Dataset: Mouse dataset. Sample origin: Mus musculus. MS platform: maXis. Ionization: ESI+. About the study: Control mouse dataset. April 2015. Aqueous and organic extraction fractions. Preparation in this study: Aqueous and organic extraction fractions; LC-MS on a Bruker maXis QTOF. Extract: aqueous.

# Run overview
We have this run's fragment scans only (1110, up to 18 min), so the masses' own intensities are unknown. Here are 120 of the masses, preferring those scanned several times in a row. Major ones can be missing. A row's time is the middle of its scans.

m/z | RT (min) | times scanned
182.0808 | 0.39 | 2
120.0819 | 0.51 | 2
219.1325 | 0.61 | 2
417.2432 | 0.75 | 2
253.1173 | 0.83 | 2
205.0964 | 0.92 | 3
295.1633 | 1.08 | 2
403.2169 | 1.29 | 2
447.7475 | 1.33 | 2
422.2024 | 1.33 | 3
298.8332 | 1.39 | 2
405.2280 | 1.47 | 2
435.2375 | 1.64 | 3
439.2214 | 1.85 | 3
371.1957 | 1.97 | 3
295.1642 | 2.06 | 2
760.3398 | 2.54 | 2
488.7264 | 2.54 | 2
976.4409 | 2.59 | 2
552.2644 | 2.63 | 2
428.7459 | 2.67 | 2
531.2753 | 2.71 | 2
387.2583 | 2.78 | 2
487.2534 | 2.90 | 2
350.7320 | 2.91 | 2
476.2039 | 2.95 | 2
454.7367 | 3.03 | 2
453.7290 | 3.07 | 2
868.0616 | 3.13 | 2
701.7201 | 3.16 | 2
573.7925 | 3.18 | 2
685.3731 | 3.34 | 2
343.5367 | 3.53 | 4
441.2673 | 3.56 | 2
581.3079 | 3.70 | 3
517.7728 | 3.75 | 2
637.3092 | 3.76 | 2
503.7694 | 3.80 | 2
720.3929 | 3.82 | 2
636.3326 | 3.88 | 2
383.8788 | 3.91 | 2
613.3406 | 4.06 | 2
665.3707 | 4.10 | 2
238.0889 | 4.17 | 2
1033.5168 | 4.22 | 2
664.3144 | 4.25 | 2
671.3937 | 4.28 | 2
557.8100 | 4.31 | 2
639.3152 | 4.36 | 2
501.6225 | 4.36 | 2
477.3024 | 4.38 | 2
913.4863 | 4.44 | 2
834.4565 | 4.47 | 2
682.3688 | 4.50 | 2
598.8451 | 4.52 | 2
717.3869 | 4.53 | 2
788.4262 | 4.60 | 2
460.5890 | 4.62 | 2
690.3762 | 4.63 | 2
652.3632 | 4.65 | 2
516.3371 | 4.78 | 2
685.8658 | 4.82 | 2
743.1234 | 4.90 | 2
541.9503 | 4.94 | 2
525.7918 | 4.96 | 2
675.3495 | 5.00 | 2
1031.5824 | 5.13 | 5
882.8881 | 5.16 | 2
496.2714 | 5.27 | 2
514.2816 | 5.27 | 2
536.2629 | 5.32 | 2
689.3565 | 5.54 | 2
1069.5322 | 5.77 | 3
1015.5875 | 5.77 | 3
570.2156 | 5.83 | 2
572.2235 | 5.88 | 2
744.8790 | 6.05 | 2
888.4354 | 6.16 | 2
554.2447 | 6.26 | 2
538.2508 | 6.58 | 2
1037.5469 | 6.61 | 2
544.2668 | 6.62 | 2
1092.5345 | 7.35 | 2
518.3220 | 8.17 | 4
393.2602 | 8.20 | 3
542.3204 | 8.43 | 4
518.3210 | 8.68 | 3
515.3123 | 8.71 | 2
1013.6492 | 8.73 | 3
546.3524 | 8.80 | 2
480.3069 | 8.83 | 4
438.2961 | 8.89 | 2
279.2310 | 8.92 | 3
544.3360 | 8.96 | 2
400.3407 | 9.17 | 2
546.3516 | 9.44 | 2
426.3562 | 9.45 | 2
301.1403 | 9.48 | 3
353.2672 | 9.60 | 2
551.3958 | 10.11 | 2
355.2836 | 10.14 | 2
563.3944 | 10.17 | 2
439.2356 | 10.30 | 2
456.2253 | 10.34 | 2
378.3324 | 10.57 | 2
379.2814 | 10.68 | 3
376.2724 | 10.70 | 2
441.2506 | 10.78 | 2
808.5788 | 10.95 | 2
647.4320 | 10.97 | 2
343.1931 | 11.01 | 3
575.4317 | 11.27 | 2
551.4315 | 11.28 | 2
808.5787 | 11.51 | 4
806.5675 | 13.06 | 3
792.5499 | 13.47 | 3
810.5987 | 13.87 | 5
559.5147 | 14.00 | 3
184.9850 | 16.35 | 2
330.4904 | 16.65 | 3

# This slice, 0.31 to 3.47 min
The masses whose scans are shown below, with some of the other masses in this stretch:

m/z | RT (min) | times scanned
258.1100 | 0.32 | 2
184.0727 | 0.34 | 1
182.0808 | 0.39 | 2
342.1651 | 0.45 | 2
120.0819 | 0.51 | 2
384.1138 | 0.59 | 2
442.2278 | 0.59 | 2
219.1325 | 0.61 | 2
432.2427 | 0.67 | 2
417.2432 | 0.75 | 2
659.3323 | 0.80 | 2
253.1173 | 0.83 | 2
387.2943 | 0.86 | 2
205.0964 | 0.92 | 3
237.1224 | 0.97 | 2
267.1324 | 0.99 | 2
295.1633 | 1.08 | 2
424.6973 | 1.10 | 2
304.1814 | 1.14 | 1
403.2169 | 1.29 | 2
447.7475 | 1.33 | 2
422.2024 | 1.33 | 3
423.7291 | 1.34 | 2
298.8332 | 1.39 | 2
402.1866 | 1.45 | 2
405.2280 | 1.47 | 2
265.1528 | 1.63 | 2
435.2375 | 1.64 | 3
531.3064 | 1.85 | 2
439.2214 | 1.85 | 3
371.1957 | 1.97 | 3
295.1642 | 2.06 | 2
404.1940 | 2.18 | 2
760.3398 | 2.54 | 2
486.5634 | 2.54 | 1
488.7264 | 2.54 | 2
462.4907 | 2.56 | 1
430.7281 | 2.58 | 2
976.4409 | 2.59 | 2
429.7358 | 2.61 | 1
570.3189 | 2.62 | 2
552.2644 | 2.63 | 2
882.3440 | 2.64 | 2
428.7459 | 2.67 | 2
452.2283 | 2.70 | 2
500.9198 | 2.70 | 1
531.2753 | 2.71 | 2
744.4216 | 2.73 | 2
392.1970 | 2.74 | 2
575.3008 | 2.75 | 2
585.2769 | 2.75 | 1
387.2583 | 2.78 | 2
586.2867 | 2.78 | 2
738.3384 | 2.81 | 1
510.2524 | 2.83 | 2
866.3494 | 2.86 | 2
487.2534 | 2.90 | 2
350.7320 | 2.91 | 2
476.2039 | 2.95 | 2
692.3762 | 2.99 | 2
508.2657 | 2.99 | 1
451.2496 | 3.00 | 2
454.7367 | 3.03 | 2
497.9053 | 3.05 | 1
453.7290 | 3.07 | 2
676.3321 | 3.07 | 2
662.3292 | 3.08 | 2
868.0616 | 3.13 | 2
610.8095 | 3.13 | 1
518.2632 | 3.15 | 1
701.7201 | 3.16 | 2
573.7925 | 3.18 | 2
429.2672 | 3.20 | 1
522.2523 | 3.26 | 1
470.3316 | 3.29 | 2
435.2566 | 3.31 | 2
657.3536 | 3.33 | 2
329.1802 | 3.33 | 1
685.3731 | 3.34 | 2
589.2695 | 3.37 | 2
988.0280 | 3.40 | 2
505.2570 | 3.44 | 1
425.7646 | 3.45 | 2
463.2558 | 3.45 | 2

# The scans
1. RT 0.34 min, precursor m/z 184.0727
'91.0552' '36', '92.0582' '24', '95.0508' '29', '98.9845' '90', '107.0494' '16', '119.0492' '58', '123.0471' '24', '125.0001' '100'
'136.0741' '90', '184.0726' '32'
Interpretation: The ion is C5H15NO4P+. Estimated probability 0.99.
Peak assignments: 98.9845 H4O4P+ | 125.0001 C2H6O4P+ | 184.0726 C5H15NO4P+ (precursor)

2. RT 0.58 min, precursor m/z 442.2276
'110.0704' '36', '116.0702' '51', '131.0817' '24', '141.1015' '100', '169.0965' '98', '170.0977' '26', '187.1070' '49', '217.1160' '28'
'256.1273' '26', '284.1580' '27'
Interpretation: Likely formula C19H31N5O7 ([M+H]+, ion C19H32N5O7+). Estimated probability 0.91. Class: Polypeptides.
Peak assignments: 110.0704 C5H8N3+ | 116.0702 C5H10NO2+ | 131.0817 C5H11N2O2+ | 141.1015 C7H13N2O+ | 169.0965 C8H13N2O2+ | 187.1070 C8H15N2O3+ | 256.1273 C11H18N3O4+ | 284.1580 C13H22N3O4+
Candidates for C19H31N5O7 [M+H]+, with the chance of each: CC(N)C(=O)NC(CO)C(=O)N1CCCC1C(=O)NC(C)C(=O)N1CCCC1C(=O)O (in silico) 0.11 | CC(NC(=O)C1CCCN1C(=O)C(C)NC(=O)C(N)CO)C(=O)N1CCCC1C(=O)O (in silico) 0.06 | other 0.83

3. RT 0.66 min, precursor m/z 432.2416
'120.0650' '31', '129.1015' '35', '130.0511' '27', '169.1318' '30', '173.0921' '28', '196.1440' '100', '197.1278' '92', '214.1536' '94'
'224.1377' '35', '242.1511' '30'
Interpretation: Likely formula C18H33N5O7 ([M+H]+, ion C18H34N5O7+). Estimated probability 0.92.
Peak assignments: 130.0511 C8H6N2+• | 173.0921 C7H13N2O3+ | 196.1440 C10H18N3O+ | 197.1278 C10H17N2O2+ | 214.1536 C10H20N3O2+ | 224.1377 C11H18N3O2+
Candidates for C18H33N5O7 [M+H]+, with the chance of each: CC(C)CC(NC(=O)C(N)CCC(N)=O)C(=O)NC(C)C(=O)NC(C(=O)O)C(C)O (in silico) 0.12 | CCC(C)C(NC(=O)C(N)CCC(N)=O)C(=O)NC(C)C(=O)NC(C(=O)O)C(C)O (in silico) 0.06 | other 0.82

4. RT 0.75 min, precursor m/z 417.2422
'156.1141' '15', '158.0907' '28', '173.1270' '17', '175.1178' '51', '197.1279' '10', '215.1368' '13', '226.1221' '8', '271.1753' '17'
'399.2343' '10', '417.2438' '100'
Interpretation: Likely formula C17H32N6O6 ([M+H]+, ion C17H33N6O6+). Estimated probability 0.92. Class: Polypeptides. This scan alone may not settle the call.
Peak assignments: 173.1270 C8H17N2O2+ | 175.1178 C6H15N4O2+ | 197.1279 C10H17N2O2+ | 271.1753 C12H23N4O3+ | 399.2343 C17H31N6O5+ | 417.2438 C17H33N6O6+ (precursor)

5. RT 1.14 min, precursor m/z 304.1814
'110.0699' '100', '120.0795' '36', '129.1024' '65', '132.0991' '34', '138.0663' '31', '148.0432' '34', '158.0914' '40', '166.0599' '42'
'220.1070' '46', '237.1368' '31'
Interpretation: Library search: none. No confident formula.

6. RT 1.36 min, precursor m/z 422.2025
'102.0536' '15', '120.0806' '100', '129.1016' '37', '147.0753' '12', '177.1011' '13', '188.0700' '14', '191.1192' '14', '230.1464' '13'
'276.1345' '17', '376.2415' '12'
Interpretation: Likely formula C19H27N5O6 ([M+H]+, ion C19H28N5O6+). This scan alone may not settle the call. Estimated probability 0.74.
Peak assignments: 147.0753 C5H11N2O3+ | 177.1011 C10H13N2O+ | 188.0700 C11H10NO2+

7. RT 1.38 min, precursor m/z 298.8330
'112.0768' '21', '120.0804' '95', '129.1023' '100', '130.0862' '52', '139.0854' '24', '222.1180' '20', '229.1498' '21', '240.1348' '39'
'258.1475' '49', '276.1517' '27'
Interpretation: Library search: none. No confident formula.

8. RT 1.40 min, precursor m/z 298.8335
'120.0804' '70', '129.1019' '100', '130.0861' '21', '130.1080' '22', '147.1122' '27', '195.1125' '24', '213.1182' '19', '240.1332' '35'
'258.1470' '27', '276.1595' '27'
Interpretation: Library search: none. No confident formula.

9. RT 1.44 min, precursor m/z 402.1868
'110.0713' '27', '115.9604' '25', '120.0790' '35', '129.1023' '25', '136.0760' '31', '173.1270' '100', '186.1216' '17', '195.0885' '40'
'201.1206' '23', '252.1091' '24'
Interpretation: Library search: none. No confident formula. Fragments with one fitting formula: 136.0760 C8H10NO+.

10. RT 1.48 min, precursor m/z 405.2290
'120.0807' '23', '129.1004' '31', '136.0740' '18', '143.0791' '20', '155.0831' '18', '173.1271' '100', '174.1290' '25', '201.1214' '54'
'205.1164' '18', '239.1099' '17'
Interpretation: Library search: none. No confident formula.

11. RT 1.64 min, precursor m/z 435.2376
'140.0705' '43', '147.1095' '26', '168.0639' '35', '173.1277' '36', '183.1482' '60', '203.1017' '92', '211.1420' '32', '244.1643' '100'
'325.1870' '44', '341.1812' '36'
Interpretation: Probably not a sample metabolite as such: magnesium adduct ion, MgC15H38N3O8Na+. Estimated probability 0.59.

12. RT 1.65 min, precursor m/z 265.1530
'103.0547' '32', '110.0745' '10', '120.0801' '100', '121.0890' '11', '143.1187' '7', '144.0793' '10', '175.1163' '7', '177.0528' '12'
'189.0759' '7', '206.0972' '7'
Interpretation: Likely formula C14H20N2O3 ([M+H]+, ion C14H21N2O3+). This scan alone may not settle the call. Estimated probability 0.86.
Peak assignments: 103.0547 C8H7+ | 121.0890 C8H11N+• | 144.0793 C10H10N+ | 177.0528 C10H9O3+

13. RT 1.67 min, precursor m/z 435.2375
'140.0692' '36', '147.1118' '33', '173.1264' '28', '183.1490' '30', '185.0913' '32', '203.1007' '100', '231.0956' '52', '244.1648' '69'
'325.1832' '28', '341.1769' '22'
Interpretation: Probably not a sample metabolite as such: magnesium adduct ion, MgC15H38N3O8Na+. Estimated probability 0.59.

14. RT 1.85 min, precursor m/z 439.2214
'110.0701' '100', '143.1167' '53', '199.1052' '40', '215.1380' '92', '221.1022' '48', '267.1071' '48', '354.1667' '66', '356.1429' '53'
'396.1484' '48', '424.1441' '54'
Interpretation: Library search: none. No confident formula.

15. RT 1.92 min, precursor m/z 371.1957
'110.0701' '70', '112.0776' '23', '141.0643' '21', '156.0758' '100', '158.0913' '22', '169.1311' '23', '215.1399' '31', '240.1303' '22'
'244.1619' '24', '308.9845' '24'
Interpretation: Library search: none. No confident formula. Fragments with one fitting formula: 158.0913 C6H12N3O2+, 110.0701 C5H8N3+.

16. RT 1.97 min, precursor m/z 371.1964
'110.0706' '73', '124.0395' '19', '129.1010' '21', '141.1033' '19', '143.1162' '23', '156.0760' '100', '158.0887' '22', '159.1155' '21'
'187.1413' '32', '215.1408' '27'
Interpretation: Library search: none. No confident formula. Fragments with one fitting formula: 159.1155 C12H15+, 124.0395 C6H6NO2+.

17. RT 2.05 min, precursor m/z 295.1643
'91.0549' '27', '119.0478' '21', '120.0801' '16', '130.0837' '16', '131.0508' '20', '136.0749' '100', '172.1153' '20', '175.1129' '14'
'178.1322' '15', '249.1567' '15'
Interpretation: Likely formula C15H22N2O4 ([M+H]+, ion C15H23N2O4+). Estimated probability 0.82. Class: Carboxylic acids and derivatives.
Peak assignments: 91.0549 C7H7+ | 119.0478 C8H7O+ | 136.0749 C8H10NO+

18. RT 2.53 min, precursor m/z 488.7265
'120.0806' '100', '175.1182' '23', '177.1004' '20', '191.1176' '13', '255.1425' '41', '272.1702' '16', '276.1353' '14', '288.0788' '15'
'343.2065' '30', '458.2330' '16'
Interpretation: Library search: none. No confident formula.

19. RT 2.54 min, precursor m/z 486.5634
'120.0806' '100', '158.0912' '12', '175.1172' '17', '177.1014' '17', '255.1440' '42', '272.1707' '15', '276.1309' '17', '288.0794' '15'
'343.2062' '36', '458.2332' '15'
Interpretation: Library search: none. No confident formula. Fragments with one fitting formula: 158.0912 C6H12N3O2+.

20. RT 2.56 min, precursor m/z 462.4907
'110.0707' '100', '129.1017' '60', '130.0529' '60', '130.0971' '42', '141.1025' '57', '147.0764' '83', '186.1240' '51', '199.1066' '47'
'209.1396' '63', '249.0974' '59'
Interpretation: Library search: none. No confident formula. Fragments with one fitting formula: 141.1025 C7H13N2O+.

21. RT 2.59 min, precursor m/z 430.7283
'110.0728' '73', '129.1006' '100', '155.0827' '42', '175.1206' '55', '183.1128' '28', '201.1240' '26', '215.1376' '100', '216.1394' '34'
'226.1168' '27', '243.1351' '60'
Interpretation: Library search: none. No confident formula.

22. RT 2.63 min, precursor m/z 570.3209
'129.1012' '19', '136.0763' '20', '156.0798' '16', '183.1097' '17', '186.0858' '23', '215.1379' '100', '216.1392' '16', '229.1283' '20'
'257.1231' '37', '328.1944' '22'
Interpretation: Ion formula probably C25H44N7O8+. This scan alone may not settle the call. Estimated probability 0.64.
Peak assignments: 156.0798 C11H10N+ | 183.1097 C7H13N5O+• | 186.0858 C7H12N3O3+ | 215.1379 C10H19N2O3+ | 229.1283 C9H17N4O3+

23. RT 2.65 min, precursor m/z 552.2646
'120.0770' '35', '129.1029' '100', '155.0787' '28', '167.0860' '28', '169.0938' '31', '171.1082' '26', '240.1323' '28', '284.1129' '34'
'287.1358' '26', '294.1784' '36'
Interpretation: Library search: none. No confident formula. Fragments with one fitting formula: 167.0860 C13H11+.

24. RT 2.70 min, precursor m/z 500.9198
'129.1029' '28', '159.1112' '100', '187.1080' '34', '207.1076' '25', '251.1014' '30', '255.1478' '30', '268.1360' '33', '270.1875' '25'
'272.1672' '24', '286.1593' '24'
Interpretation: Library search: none. No confident formula.

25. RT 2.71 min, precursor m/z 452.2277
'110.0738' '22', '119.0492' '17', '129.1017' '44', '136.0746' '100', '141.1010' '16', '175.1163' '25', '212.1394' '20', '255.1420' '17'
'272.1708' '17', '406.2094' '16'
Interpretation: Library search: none. No confident formula.

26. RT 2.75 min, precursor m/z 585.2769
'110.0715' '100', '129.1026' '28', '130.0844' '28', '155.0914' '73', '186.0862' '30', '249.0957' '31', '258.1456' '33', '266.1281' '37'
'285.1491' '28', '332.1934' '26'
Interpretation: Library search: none. Tentative formulas, best first: C29H42N2NaO9+, score 0.10. Fragments with one fitting formula: 155.0914 C6H11N4O+.

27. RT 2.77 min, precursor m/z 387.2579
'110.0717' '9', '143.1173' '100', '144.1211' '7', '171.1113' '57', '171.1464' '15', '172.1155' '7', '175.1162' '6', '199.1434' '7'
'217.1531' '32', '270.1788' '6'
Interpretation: Likely formula C18H34N4O5 ([M+H]+, ion C18H35N4O5+). Estimated probability 0.97. Class: Polypeptides.
Peak assignments: 110.0717 C5H8N3+ | 143.1173 C7H15N2O+ | 171.1113 C8H15N2O2+ | 199.1434 C10H19N2O2+ | 217.1531 C10H21N2O3+ | 270.1788 C13H24N3O3+
Candidates for C18H34N4O5 [M+H]+, with the chance of each: CC(N)C(=O)NC(C(=O)NC(C(=O)NC(C(=O)O)C(C)C)C(C)C)C(C)C (in silico) 0.16 | other 0.84

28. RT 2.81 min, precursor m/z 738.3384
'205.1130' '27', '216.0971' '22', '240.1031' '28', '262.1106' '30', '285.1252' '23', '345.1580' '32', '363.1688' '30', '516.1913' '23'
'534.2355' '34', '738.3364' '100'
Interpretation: Formula C40H44FN7O6 ([M+H]+), rings plus double bonds: 22. No structure assigned.
Peak assignments: 205.1130 C12H14FN2+ | 738.3364 C40H45FN7O6+ (precursor)

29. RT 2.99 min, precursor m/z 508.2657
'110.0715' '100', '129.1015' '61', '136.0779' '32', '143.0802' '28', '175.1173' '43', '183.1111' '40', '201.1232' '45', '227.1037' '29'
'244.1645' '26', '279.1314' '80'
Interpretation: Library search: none. No confident formula.

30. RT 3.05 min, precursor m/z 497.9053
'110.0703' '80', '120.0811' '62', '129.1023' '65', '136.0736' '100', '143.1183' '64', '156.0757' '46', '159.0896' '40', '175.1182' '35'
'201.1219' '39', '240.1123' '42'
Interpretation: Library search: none. No confident formula. Fragments with one fitting formula: 156.0757 C6H10N3O2+, 143.1183 C7H15N2O+, 110.0703 C5H8N3+.

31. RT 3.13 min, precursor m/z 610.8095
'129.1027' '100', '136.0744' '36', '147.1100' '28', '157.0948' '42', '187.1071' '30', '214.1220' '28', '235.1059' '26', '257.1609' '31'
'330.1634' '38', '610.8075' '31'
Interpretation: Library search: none. No confident formula.

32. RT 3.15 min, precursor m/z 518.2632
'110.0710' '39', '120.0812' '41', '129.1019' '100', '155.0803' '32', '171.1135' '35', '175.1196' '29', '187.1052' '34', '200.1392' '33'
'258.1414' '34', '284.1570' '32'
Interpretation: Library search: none. No confident formula.

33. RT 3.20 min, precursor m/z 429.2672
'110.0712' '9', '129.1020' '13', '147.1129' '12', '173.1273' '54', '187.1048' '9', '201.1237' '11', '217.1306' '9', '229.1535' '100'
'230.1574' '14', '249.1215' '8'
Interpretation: Likely formula C20H36N4O6 ([M+H]+, ion C20H37N4O6+). Estimated probability 0.93.
Peak assignments: 110.0712 C5H8N3+ | 147.1129 C6H15N2O2+ | 173.1273 C8H17N2O2+ | 201.1237 C9H17N2O3+ | 229.1535 C11H21N2O3+
Candidates for C20H36N4O6 [M+H]+, with the chance of each: CCC(C)C(NC(=O)C1CCCN1C(=O)C(NC(=O)C(N)C(C)O)C(C)C)C(=O)O (in silico) 0.07 | CC(C)CC(NC(=O)C1CCCN1C(=O)C(NC(=O)C(N)C(C)O)C(C)C)C(=O)O (in silico) 0.06 | other 0.87

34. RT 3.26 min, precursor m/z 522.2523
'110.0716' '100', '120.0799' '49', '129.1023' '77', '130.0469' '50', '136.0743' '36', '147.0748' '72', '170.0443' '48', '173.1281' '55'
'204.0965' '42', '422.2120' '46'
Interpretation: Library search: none. No confident formula. Fragments with one fitting formula: 147.0748 C5H11N2O3+.

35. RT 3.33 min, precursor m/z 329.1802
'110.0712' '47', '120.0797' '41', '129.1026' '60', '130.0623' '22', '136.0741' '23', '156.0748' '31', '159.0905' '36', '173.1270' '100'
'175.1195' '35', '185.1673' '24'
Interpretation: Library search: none. No confident formula. Fragments with one fitting formula: 159.0905 C10H11N2+.

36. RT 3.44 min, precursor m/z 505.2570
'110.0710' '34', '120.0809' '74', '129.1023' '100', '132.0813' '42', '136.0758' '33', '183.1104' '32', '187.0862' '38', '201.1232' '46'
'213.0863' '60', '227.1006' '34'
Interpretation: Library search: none. No confident formula. Fragments with one fitting formula: 136.0758 C8H10NO+, 132.0813 C9H10N+.

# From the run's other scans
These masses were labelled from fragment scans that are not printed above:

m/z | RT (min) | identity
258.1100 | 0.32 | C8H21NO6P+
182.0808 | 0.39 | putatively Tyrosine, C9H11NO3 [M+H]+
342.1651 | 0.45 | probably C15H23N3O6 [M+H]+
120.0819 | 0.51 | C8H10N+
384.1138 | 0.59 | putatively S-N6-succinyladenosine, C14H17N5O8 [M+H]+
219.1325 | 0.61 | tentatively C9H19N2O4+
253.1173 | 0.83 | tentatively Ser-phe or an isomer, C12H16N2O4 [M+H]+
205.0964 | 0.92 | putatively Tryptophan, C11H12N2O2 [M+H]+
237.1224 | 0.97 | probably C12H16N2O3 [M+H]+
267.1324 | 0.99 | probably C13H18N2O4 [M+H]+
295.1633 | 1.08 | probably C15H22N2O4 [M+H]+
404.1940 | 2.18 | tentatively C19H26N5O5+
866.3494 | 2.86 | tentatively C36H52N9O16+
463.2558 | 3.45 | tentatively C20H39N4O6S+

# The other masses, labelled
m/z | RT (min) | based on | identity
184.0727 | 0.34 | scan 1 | C5H15NO4P+
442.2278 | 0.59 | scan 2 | probably C19H31N5O7 [M+H]+
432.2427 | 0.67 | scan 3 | probably C18H33N5O7 [M+H]+
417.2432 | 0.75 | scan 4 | probably C17H32N6O6 [M+H]+
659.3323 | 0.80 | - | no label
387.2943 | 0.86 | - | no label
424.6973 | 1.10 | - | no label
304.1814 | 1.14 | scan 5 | no label
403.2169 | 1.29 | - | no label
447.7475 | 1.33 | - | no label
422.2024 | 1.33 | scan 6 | probably C19H27N5O6 [M+H]+
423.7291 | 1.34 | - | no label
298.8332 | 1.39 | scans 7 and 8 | no label
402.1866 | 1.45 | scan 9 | no label
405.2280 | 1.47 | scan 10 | no label
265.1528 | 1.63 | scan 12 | probably C14H20N2O3 [M+H]+
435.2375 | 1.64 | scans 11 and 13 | probably a magnesium adduct ion
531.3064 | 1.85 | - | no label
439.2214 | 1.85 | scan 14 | no label
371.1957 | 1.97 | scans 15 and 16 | no label
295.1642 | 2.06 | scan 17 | probably C15H22N2O4 [M+H]+
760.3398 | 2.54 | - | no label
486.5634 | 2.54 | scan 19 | no label
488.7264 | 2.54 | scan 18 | no label
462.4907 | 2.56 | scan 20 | no label
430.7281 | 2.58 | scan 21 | no label
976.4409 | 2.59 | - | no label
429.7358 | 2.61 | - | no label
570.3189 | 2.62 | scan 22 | tentatively C25H44N7O8+
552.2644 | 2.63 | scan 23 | no label
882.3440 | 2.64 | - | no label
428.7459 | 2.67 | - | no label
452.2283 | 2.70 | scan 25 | no label
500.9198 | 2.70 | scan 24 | no label
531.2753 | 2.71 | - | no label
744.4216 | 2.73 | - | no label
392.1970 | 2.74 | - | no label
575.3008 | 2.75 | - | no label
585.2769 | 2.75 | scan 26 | no label
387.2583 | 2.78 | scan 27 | probably C18H34N4O5 [M+H]+
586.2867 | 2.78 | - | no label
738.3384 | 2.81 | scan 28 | probably C40H44FN7O6 [M+H]+
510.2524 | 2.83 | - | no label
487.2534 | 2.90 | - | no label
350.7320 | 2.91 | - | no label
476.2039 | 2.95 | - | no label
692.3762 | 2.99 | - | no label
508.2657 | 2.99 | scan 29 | no label
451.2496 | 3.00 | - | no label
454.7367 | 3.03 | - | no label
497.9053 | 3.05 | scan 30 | no label
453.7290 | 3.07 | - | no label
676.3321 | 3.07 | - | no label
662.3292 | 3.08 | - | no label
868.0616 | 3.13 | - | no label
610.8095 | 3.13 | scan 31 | no label
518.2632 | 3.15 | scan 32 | no label
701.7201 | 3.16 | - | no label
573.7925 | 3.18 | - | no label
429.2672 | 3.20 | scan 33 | probably C20H36N4O6 [M+H]+
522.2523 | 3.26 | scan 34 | no label
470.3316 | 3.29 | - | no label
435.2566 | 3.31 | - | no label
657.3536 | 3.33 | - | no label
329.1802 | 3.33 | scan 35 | no label
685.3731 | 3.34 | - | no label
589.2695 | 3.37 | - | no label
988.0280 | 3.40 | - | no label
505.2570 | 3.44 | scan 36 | no label
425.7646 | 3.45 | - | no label